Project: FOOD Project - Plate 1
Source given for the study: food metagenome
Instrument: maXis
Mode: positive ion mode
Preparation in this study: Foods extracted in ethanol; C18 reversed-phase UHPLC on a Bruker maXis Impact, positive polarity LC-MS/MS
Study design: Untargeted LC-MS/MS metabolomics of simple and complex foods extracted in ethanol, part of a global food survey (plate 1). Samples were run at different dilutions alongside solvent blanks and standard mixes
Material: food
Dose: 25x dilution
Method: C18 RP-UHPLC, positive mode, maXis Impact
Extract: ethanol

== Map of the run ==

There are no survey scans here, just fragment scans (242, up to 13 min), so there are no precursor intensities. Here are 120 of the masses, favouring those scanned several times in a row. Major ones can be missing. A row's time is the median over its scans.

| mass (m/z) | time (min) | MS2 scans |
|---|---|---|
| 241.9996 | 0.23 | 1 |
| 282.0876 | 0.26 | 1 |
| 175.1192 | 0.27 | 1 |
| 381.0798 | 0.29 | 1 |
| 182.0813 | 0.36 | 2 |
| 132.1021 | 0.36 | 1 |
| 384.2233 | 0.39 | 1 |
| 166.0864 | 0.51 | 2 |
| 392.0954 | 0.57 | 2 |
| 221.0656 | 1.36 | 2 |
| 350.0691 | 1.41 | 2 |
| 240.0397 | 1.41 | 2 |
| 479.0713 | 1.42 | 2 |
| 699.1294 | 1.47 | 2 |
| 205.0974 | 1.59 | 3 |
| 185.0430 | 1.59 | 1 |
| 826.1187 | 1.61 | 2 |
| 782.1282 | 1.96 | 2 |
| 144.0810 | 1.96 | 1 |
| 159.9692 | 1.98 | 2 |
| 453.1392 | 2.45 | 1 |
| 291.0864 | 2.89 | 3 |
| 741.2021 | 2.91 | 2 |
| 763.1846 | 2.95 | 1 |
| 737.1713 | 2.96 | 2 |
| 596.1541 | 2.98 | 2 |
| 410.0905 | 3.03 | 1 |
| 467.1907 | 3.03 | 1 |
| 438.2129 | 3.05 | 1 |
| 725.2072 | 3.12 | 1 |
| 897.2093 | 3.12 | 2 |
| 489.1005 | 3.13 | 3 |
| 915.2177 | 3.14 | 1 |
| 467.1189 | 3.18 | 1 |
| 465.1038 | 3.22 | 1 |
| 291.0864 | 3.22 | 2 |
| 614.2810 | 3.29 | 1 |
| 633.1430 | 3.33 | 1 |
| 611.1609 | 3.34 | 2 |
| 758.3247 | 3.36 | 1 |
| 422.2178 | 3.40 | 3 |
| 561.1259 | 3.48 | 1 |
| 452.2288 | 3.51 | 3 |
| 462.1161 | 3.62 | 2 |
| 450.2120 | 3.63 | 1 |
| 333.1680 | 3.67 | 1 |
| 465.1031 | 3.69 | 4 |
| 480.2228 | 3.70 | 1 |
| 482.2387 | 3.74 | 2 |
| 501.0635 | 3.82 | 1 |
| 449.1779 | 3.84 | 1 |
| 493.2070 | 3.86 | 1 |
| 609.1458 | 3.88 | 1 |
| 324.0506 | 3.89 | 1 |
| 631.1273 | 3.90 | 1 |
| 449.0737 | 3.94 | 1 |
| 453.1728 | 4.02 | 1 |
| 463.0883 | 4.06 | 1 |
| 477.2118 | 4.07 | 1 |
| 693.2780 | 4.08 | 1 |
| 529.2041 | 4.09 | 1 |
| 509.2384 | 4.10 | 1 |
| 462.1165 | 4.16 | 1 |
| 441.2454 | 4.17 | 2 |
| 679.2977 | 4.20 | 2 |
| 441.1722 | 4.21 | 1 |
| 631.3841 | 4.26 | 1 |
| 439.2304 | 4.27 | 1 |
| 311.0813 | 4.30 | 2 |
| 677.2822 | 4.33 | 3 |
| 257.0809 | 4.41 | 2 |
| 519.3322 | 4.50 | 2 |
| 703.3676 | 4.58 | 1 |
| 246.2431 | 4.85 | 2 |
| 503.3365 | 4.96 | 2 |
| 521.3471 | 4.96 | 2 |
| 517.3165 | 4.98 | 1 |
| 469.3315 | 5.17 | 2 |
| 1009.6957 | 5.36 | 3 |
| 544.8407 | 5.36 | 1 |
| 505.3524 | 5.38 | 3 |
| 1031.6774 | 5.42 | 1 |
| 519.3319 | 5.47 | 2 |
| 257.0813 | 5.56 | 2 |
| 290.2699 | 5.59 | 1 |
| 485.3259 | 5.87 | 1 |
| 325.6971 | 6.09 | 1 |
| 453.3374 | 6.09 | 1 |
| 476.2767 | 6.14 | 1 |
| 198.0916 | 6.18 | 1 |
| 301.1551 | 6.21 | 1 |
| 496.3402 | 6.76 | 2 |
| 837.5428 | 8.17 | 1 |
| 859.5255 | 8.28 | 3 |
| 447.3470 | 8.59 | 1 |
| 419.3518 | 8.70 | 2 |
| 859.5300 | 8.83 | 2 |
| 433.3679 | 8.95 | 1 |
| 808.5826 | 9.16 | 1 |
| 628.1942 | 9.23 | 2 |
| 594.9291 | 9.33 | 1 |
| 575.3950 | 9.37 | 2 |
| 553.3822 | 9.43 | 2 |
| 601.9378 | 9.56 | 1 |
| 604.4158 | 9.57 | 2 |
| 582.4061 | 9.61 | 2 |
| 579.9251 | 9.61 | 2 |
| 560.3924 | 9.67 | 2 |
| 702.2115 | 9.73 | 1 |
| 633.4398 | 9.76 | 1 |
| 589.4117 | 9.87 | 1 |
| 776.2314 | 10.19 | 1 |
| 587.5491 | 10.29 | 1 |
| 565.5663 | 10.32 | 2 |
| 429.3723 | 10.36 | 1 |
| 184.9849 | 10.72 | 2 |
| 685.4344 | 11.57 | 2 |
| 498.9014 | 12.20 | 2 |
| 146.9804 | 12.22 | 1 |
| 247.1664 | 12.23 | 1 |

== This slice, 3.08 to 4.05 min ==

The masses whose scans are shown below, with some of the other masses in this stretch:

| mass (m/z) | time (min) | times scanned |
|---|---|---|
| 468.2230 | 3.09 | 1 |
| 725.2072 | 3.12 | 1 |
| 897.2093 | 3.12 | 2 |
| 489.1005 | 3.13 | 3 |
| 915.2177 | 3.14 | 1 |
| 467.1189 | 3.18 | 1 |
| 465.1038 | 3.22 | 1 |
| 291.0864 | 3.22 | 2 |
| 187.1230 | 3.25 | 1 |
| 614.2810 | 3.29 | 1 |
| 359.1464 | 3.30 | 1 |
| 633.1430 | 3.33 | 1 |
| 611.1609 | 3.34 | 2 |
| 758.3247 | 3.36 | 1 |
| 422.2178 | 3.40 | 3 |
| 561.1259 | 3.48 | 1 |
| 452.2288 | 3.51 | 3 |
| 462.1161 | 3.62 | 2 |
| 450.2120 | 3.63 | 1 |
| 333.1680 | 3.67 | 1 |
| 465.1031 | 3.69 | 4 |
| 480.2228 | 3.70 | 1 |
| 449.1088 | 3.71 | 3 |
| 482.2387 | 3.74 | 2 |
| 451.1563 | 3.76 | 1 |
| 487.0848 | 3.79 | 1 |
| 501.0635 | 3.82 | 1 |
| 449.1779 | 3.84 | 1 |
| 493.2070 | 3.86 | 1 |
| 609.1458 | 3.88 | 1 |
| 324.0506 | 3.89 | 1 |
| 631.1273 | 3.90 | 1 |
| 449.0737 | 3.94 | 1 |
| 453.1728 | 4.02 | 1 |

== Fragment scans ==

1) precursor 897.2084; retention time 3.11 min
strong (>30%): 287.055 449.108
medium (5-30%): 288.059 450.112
Ion formula C42H41O22+; adduct and structure open. Class: Flavonoids.
Peak assignments: m/z 449.108 C21H21O11+ | m/z 287.055 C15H11O6+

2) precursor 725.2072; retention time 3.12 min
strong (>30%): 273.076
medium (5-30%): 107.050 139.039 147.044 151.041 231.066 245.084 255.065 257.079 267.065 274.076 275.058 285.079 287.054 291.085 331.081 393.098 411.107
Ion C36H37O16+, likely [M+H]+ of C36H36O16; structure open.
Ranked candidates for C36H36O16 [M+H]+: OCC1OC(OC2Cc3c(O)cc(O)c(C4c5c(O)cc(O)cc5OC(c5ccc(O)cc5)C4O)c3OC2c2ccc(O)c(O)c2)C(O)C(O)C1O (0.09) | OCC1OC(OC2C(c3ccc(O)cc3)Oc3cc(O)cc(O)c3C2c2c(O)cc(O)c3c2OC(c2ccc(O)c(O)c2)C(O)C3)C(O)C(O)C1O (0.04) | not listed (0.87)
Peak assignments: m/z 411.107 C22H19O8+ | m/z 393.098 C22H17O7+ | m/z 331.081 C17H15O7+ | m/z 273.076 C15H13O5+ | m/z 267.065 C16H11O4+ | m/z 255.065 C15H11O4+ | m/z 231.066 C13H11O4+ | m/z 147.044 C9H7O2+ | m/z 139.039 C7H7O3+ | m/z 107.050 C7H7O+

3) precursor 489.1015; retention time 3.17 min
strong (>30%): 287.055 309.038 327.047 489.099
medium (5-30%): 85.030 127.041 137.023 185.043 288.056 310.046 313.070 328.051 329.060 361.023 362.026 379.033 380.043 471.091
Ion C21H22NaO12+, likely [M+Na]+ of C21H22O12; structure open.
Peak assignments: m/z 489.099 precursor | m/z 471.091 C21H20NaO11+ (loss of H2O) | m/z 327.047 C15H12NaO7+ | m/z 313.070 C17H13O6+ | m/z 309.038 C15H10NaO6+ | m/z 287.055 C15H11O6+ | m/z 185.043 C6H10NaO5+ | m/z 137.023 C7H5O3+

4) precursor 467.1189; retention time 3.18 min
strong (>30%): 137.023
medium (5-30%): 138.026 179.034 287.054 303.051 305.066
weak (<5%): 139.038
Elutes with scan 3, and the two masses fit one molecule, C21H22O12, as [M+Na]+ there and [M+H]+ here. That would make the ion C21H23O12+.
Peak assignments: m/z 305.066 C15H13O7+ | m/z 303.051 C15H11O7+ | m/z 179.034 C9H7O4+ | m/z 139.038 C7H7O3+ | m/z 137.023 C7H5O3+

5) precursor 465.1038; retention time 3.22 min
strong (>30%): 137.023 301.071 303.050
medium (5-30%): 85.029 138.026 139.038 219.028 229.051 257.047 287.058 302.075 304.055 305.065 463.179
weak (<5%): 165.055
Fragments with one fitting formula: 85.029 C4H5O2+. No confident formula. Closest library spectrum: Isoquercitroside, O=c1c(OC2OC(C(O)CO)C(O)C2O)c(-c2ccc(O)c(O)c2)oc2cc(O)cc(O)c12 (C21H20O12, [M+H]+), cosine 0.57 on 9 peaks; too weak to name it.

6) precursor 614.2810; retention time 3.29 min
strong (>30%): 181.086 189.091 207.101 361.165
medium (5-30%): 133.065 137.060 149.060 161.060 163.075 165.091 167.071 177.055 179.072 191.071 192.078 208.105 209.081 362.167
Ion C29H44NO13+, likely [M+NH4]+ of C29H40O13; structure open.
Peak assignments: m/z 361.165 C20H25O6+ | m/z 209.081 C11H13O4+ | m/z 207.101 C12H15O3+ | m/z 192.078 C11H12O3+• | m/z 191.071 C11H11O3+ | m/z 189.091 C12H13O2+ | m/z 181.086 C10H13O3+ | m/z 179.072 C10H11O3+ | m/z 177.055 C10H9O3+ | m/z 167.071 C9H11O3+ | m/z 165.091 C10H13O2+ | m/z 163.075 C10H11O2+ | m/z 161.060 C10H9O2+ | m/z 149.060 C9H9O2+ | m/z 137.060 C8H9O2+ | m/z 133.065 C9H9O+

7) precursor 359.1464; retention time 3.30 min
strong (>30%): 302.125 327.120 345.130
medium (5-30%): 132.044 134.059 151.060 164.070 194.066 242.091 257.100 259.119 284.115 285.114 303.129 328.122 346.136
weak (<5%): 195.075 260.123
Losses from the precursor: CH4O to 327.120, C2H5NO2 to 284.115. Fragments with one fitting formula: 151.060 C5H11O5+. Formula candidates: C16H27N2O3S2+, score 0.08. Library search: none.

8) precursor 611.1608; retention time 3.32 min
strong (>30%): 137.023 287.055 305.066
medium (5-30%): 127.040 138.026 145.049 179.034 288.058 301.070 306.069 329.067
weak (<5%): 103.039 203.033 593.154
Ion formula C27H31O16+; adduct and structure open.
Peak assignments: m/z 329.067 C17H13O7+ | m/z 305.066 C15H13O7+ | m/z 301.070 C16H13O6+ | m/z 287.055 C15H11O6+ | m/z 203.033 C11H7O4+ | m/z 179.034 C9H7O4+ | m/z 145.049 C6H9O4+ | m/z 137.023 C7H5O3+ | m/z 127.040 C6H7O3+ | m/z 103.039 C4H7O3+

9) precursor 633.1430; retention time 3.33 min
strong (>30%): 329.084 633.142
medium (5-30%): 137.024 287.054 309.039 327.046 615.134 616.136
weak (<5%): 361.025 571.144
Ion C27H30NaO16+, likely [M+Na]+ of C27H30O16; structure open.
Peak assignments: m/z 633.142 precursor | m/z 615.134 C27H28NaO15+ (loss of H2O) | m/z 571.144 C26H28NaO13+ (loss of CH2O3) | m/z 361.025 C9H13O15+ | m/z 329.084 C12H18NaO9+ | m/z 309.039 C17H9O6+ | m/z 287.054 C15H11O6+ | m/z 137.024 C7H5O3+

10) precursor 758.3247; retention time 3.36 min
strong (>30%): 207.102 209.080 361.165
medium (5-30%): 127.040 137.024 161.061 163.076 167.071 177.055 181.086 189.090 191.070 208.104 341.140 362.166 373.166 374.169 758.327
Fragments with one fitting formula: 167.071 C9H11O3+, 127.040 C6H7O3+. No confident formula. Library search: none.

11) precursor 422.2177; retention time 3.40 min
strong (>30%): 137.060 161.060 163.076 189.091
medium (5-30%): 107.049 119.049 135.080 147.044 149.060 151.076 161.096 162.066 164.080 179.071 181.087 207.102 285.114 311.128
Ion C22H32NO7+, likely [M+NH4]+ of C22H28O7; structure open.
Peak assignments: m/z 311.128 C19H19O4+ | m/z 207.102 C12H15O3+ | m/z 189.091 C12H13O2+ | m/z 181.087 C10H13O3+ | m/z 179.071 C10H11O3+ | m/z 163.076 C10H11O2+ | m/z 161.096 C11H13O+ | m/z 161.060 C10H9O2+ | m/z 151.076 C9H11O2+ | m/z 149.060 C9H9O2+ | m/z 147.044 C9H7O2+ | m/z 137.060 C8H9O2+ | m/z 135.080 C9H11O+ | m/z 119.049 C8H7O+ | m/z 107.049 C7H7O+

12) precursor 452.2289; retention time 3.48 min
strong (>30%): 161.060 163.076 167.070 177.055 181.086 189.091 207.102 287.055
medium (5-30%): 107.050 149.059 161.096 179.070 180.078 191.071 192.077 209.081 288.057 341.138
Ion C23H34NO8+, likely [M+NH4]+ of C23H30O8; structure open.
Peak assignments: m/z 209.081 C11H13O4+ | m/z 207.102 C12H15O3+ | m/z 192.077 C11H12O3+• | m/z 191.071 C11H11O3+ | m/z 189.091 C12H13O2+ | m/z 181.086 C10H13O3+ | m/z 180.078 C10H12O3+• | m/z 179.070 C10H11O3+ | m/z 177.055 C10H9O3+ | m/z 167.070 C9H11O3+ | m/z 163.076 C10H11O2+ | m/z 161.096 C11H13O+ | m/z 161.060 C10H9O2+ | m/z 149.059 C9H9O2+ | m/z 107.050 C7H7O+

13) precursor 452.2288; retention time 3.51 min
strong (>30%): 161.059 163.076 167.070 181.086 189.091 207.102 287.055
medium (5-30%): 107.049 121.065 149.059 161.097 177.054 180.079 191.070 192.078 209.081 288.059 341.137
Ion formula C23H34NO8+; adduct and structure open.
Peak assignments: m/z 209.081 C11H13O4+ | m/z 207.102 C12H15O3+ | m/z 192.078 C11H12O3+• | m/z 191.070 C11H11O3+ | m/z 189.091 C12H13O2+ | m/z 181.086 C10H13O3+ | m/z 180.079 C10H12O3+• | m/z 177.054 C10H9O3+ | m/z 167.070 C9H11O3+ | m/z 163.076 C10H11O2+ | m/z 161.097 C11H13O+ | m/z 161.059 C10H9O2+ | m/z 149.059 C9H9O2+ | m/z 121.065 C8H9O+ | m/z 107.049 C7H7O+

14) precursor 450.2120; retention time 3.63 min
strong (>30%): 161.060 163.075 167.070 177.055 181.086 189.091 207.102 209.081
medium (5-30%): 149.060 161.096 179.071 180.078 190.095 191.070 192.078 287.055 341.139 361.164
Fragments with one fitting formula: 167.070 C9H11O3+. Formula candidates: C23H32NO8+, score 0.41. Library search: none.

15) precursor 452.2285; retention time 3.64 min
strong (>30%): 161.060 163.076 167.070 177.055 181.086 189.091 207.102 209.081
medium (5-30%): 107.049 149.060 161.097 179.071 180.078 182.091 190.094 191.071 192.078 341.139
Ion C23H34NO8+, likely [M+NH4]+ of C23H30O8; structure open.
Peak assignments: m/z 341.139 C20H21O5+ | m/z 209.081 C11H13O4+ | m/z 207.102 C12H15O3+ | m/z 192.078 C11H12O3+• | m/z 191.071 C11H11O3+ | m/z 189.091 C12H13O2+ | m/z 181.086 C10H13O3+ | m/z 180.078 C10H12O3+• | m/z 179.071 C10H11O3+ | m/z 177.055 C10H9O3+ | m/z 167.070 C9H11O3+ | m/z 163.076 C10H11O2+ | m/z 161.097 C11H13O+ | m/z 161.060 C10H9O2+ | m/z 149.060 C9H9O2+ | m/z 107.049 C7H7O+

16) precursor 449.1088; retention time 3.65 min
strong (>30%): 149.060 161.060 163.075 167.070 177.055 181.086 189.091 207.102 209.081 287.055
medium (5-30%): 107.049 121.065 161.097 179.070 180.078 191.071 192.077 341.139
Ion formula probably C21H21O11+. A better scan would help confirm this.
Peak assignments: m/z 287.055 C15H11O6+ | m/z 209.081 C11H13O4+ | m/z 207.102 C12H15O3+ | m/z 192.077 C11H12O3+• | m/z 191.071 C11H11O3+ | m/z 189.091 C12H13O2+ | m/z 181.086 C10H13O3+ | m/z 180.078 C10H12O3+• | m/z 179.070 C10H11O3+ | m/z 177.055 C10H9O3+ | m/z 167.070 C9H11O3+ | m/z 163.075 C10H11O2+ | m/z 161.097 C11H13O+ | m/z 161.060 C10H9O2+ | m/z 149.060 C9H9O2+ | m/z 121.065 C8H9O+ | m/z 107.049 C7H7O+

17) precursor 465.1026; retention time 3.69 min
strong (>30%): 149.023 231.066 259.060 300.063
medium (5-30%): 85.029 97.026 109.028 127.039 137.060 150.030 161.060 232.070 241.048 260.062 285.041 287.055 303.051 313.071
Ion formula probably C21H21O12+.
Peak assignments: m/z 313.071 C17H13O6+ | m/z 303.051 C15H11O7+ | m/z 300.063 C16H12O6+• | m/z 287.055 C15H11O6+ | m/z 285.041 C15H9O6+ | m/z 259.060 C14H11O5+ | m/z 231.066 C13H11O4+ | m/z 161.060 C10H9O2+ | m/z 150.030 C8H6O3+• | m/z 149.023 C8H5O3+ | m/z 137.060 C8H9O2+ | m/z 127.039 C6H7O3+ | m/z 109.028 C6H5O2+ | m/z 85.029 C4H5O2+

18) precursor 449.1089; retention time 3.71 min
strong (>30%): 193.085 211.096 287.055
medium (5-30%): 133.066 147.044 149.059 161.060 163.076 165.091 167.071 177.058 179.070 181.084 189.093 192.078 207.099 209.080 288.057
Ion formula probably C21H21O11+.
Peak assignments: m/z 287.055 C15H11O6+ | m/z 211.096 C11H15O4+ | m/z 193.085 C11H13O3+ | m/z 179.070 C10H11O3+ | m/z 167.071 C9H11O3+ | m/z 165.091 C10H13O2+ | m/z 163.076 C10H11O2+ | m/z 161.060 C10H9O2+ | m/z 147.044 C9H7O2+ | m/z 133.066 C9H9O+

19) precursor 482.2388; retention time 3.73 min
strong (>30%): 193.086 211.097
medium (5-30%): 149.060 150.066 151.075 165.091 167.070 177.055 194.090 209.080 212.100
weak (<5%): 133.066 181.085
Ion C24H36NO9+, likely [M+NH4]+ of C24H32O9; structure open.
Peak assignments: m/z 211.097 C11H15O4+ | m/z 209.080 C11H13O4+ | m/z 193.086 C11H13O3+ | m/z 177.055 C10H9O3+ | m/z 167.070 C9H11O3+ | m/z 165.091 C10H13O2+ | m/z 151.075 C9H11O2+ | m/z 149.060 C9H9O2+ | m/z 133.066 C9H9O+

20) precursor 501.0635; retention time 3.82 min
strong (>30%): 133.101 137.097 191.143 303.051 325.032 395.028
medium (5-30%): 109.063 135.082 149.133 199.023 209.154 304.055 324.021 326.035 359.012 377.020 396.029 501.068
Losses from the precursor: C6H8O6 to 325.032. Fragments with one fitting formula: 149.133 C11H17+, 137.097 C9H13O+, 133.101 C10H13+. No confident formula. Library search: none.

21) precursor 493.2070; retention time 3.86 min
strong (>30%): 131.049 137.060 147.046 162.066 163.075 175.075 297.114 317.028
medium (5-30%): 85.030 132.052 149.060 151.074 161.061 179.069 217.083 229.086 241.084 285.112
Ion C25H33O10+, likely [M+H]+ of C25H32O10; structure open.
Peak assignments: m/z 285.112 C17H17O4+ | m/z 229.086 C14H13O3+ | m/z 175.075 C11H11O2+ | m/z 163.075 C10H11O2+ | m/z 149.060 C9H9O2+ | m/z 137.060 C8H9O2+ | m/z 131.049 C9H7O+

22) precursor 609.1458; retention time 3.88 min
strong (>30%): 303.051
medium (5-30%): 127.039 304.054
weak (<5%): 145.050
Tentatively CC(O)(CC(=O)O)CC(=O)OCC1OC(Oc2c(-c3ccc(O)c(O)c3)oc3cc(O)cc(O)c3c2=O)C(O)C(O)C1O or a related isomer (C27H28O16, [M+H]+).
Ranked candidates for C27H28O16 [M+H]+: CC(O)(CC(=O)O)CC(=O)OCC1OC(Oc2c(-c3ccc(O)c(O)c3)oc3cc(O)cc(O)c3c2=O)C(O)C(O)C1O (0.34) | not listed (0.66)
Peak assignments: m/z 303.051 C15H11O7+ | m/z 145.050 C6H9O4+ | m/z 127.039 C6H7O3+

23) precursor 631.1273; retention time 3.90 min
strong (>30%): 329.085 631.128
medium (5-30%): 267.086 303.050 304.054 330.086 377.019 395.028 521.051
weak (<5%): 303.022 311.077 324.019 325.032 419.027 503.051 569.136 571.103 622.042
Comes out with scan 22, and together they fit one molecule, C27H28O16, as [M+H]+ there and [M+Na]+ here. The ion is then C27H28NaO16+.
Peak assignments: m/z 631.128 precursor | m/z 329.085 C12H18NaO9+ | m/z 325.032 C15H10NaO7+ | m/z 311.077 C14H15O8+ | m/z 303.050 C15H11O7+ | m/z 267.086 C13H15O6+

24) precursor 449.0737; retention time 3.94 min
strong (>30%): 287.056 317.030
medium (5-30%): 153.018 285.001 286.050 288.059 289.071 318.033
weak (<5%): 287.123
Tentatively COc1c(O)cc2c(=O)oc3c(O)c(OC4OCC(O)C(O)C4O)cc4c(=O)oc1c2c34 or a related isomer (C20H16O12, [M+H]+).
Ranked candidates for C20H16O12 [M+H]+: COc1c(O)cc2c(=O)oc3c(O)c(OC4OCC(O)C(O)C4O)cc4c(=O)oc1c2c34 (0.25) | not listed (0.75)
Peak assignments: m/z 317.030 C15H9O8+ | m/z 289.071 C15H13O6+ | m/z 287.056 C15H11O6+ | m/z 153.018 C7H5O4+

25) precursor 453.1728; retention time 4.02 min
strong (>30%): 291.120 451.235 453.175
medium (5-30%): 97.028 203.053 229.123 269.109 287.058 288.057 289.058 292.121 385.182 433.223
Losses from the precursor: C6H10O5 to 291.120. Fragments with one fitting formula: 97.028 C5H5O2+. No confident formula. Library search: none.

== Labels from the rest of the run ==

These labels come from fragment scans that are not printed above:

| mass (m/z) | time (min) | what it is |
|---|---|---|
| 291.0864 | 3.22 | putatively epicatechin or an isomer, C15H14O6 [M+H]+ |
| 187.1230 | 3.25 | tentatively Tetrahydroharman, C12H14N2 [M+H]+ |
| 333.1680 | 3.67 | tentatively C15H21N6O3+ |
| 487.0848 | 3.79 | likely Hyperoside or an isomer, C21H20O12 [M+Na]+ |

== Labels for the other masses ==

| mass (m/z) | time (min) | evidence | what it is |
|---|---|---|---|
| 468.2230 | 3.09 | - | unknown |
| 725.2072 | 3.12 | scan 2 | probably C36H36O16 [M+H]+ |
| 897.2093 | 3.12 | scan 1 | C42H41O22+ |
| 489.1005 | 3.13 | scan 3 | probably C21H22O12 [M+Na]+ |
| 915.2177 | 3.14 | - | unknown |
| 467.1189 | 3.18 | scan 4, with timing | probably [M+H]+ of the molecule that gives 489.1005 (C21H22O12) |
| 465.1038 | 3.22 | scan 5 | unknown |
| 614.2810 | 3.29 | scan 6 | probably C29H40O13 [M+NH4]+ |
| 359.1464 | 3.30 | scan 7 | unknown |
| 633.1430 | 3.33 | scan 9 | probably C27H30O16 [M+Na]+ |
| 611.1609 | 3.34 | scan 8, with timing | probably [M+H]+ of the molecule that gives 633.1430 (C27H30O16) |
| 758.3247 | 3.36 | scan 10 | unknown |
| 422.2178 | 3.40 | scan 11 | probably C22H28O7 [M+NH4]+ |
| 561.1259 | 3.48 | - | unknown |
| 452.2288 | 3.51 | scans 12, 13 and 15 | probably C23H30O8 [M+NH4]+ |
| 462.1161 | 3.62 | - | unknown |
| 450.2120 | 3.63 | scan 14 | unknown |
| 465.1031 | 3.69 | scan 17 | tentatively C21H21O12+ |
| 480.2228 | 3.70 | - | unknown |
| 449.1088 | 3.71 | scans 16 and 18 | tentatively C21H21O11+ |
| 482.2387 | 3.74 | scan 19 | probably C24H32O9 [M+NH4]+ |
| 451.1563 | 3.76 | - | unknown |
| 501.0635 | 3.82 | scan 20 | unknown |
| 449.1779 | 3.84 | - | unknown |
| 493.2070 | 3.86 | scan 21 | probably C25H32O10 [M+H]+ |
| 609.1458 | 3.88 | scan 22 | tentatively CC(O)(CC(=O)O)CC(=O)OCC1OC(Oc2c(-c3ccc(O)c(O)c3)oc3cc(O)cc(O)c3c2=O)C(O)C(O)C1O or an isomer, C27H28O16 [M+H]+ |
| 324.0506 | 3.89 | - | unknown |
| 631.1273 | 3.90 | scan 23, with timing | probably [M+Na]+ of the molecule that gives 609.1458 (C27H28O16) |
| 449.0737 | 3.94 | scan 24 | tentatively COc1c(O)cc2c(=O)oc3c(O)c(OC4OCC(O)C(O)C4O)cc4c(=O)oc1c2c34 or an isomer, C20H16O12 [M+H]+ |
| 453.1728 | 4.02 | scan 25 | unknown |

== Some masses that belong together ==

- At 3.13 min, 2 masses probably come from one molecule, C21H22O12: 489.1005 [M+Na]+ and 467.1189 [M+H]+.
- At 3.33 min, 2 masses probably come from one molecule, C27H30O16: 633.1430 [M+Na]+ and 611.1609 [M+H]+.
- At 3.88 min, 2 masses probably come from one molecule, tentatively CC(O)(CC(=O)O)CC(=O)OCC1OC(Oc2c(-c3ccc(O)c(O)c3)oc3cc(O)cc(O)c3c2=O)C(O)C(O)C1O or an isomer (C27H28O16): 609.1458 [M+H]+ and 631.1273 [M+Na]+.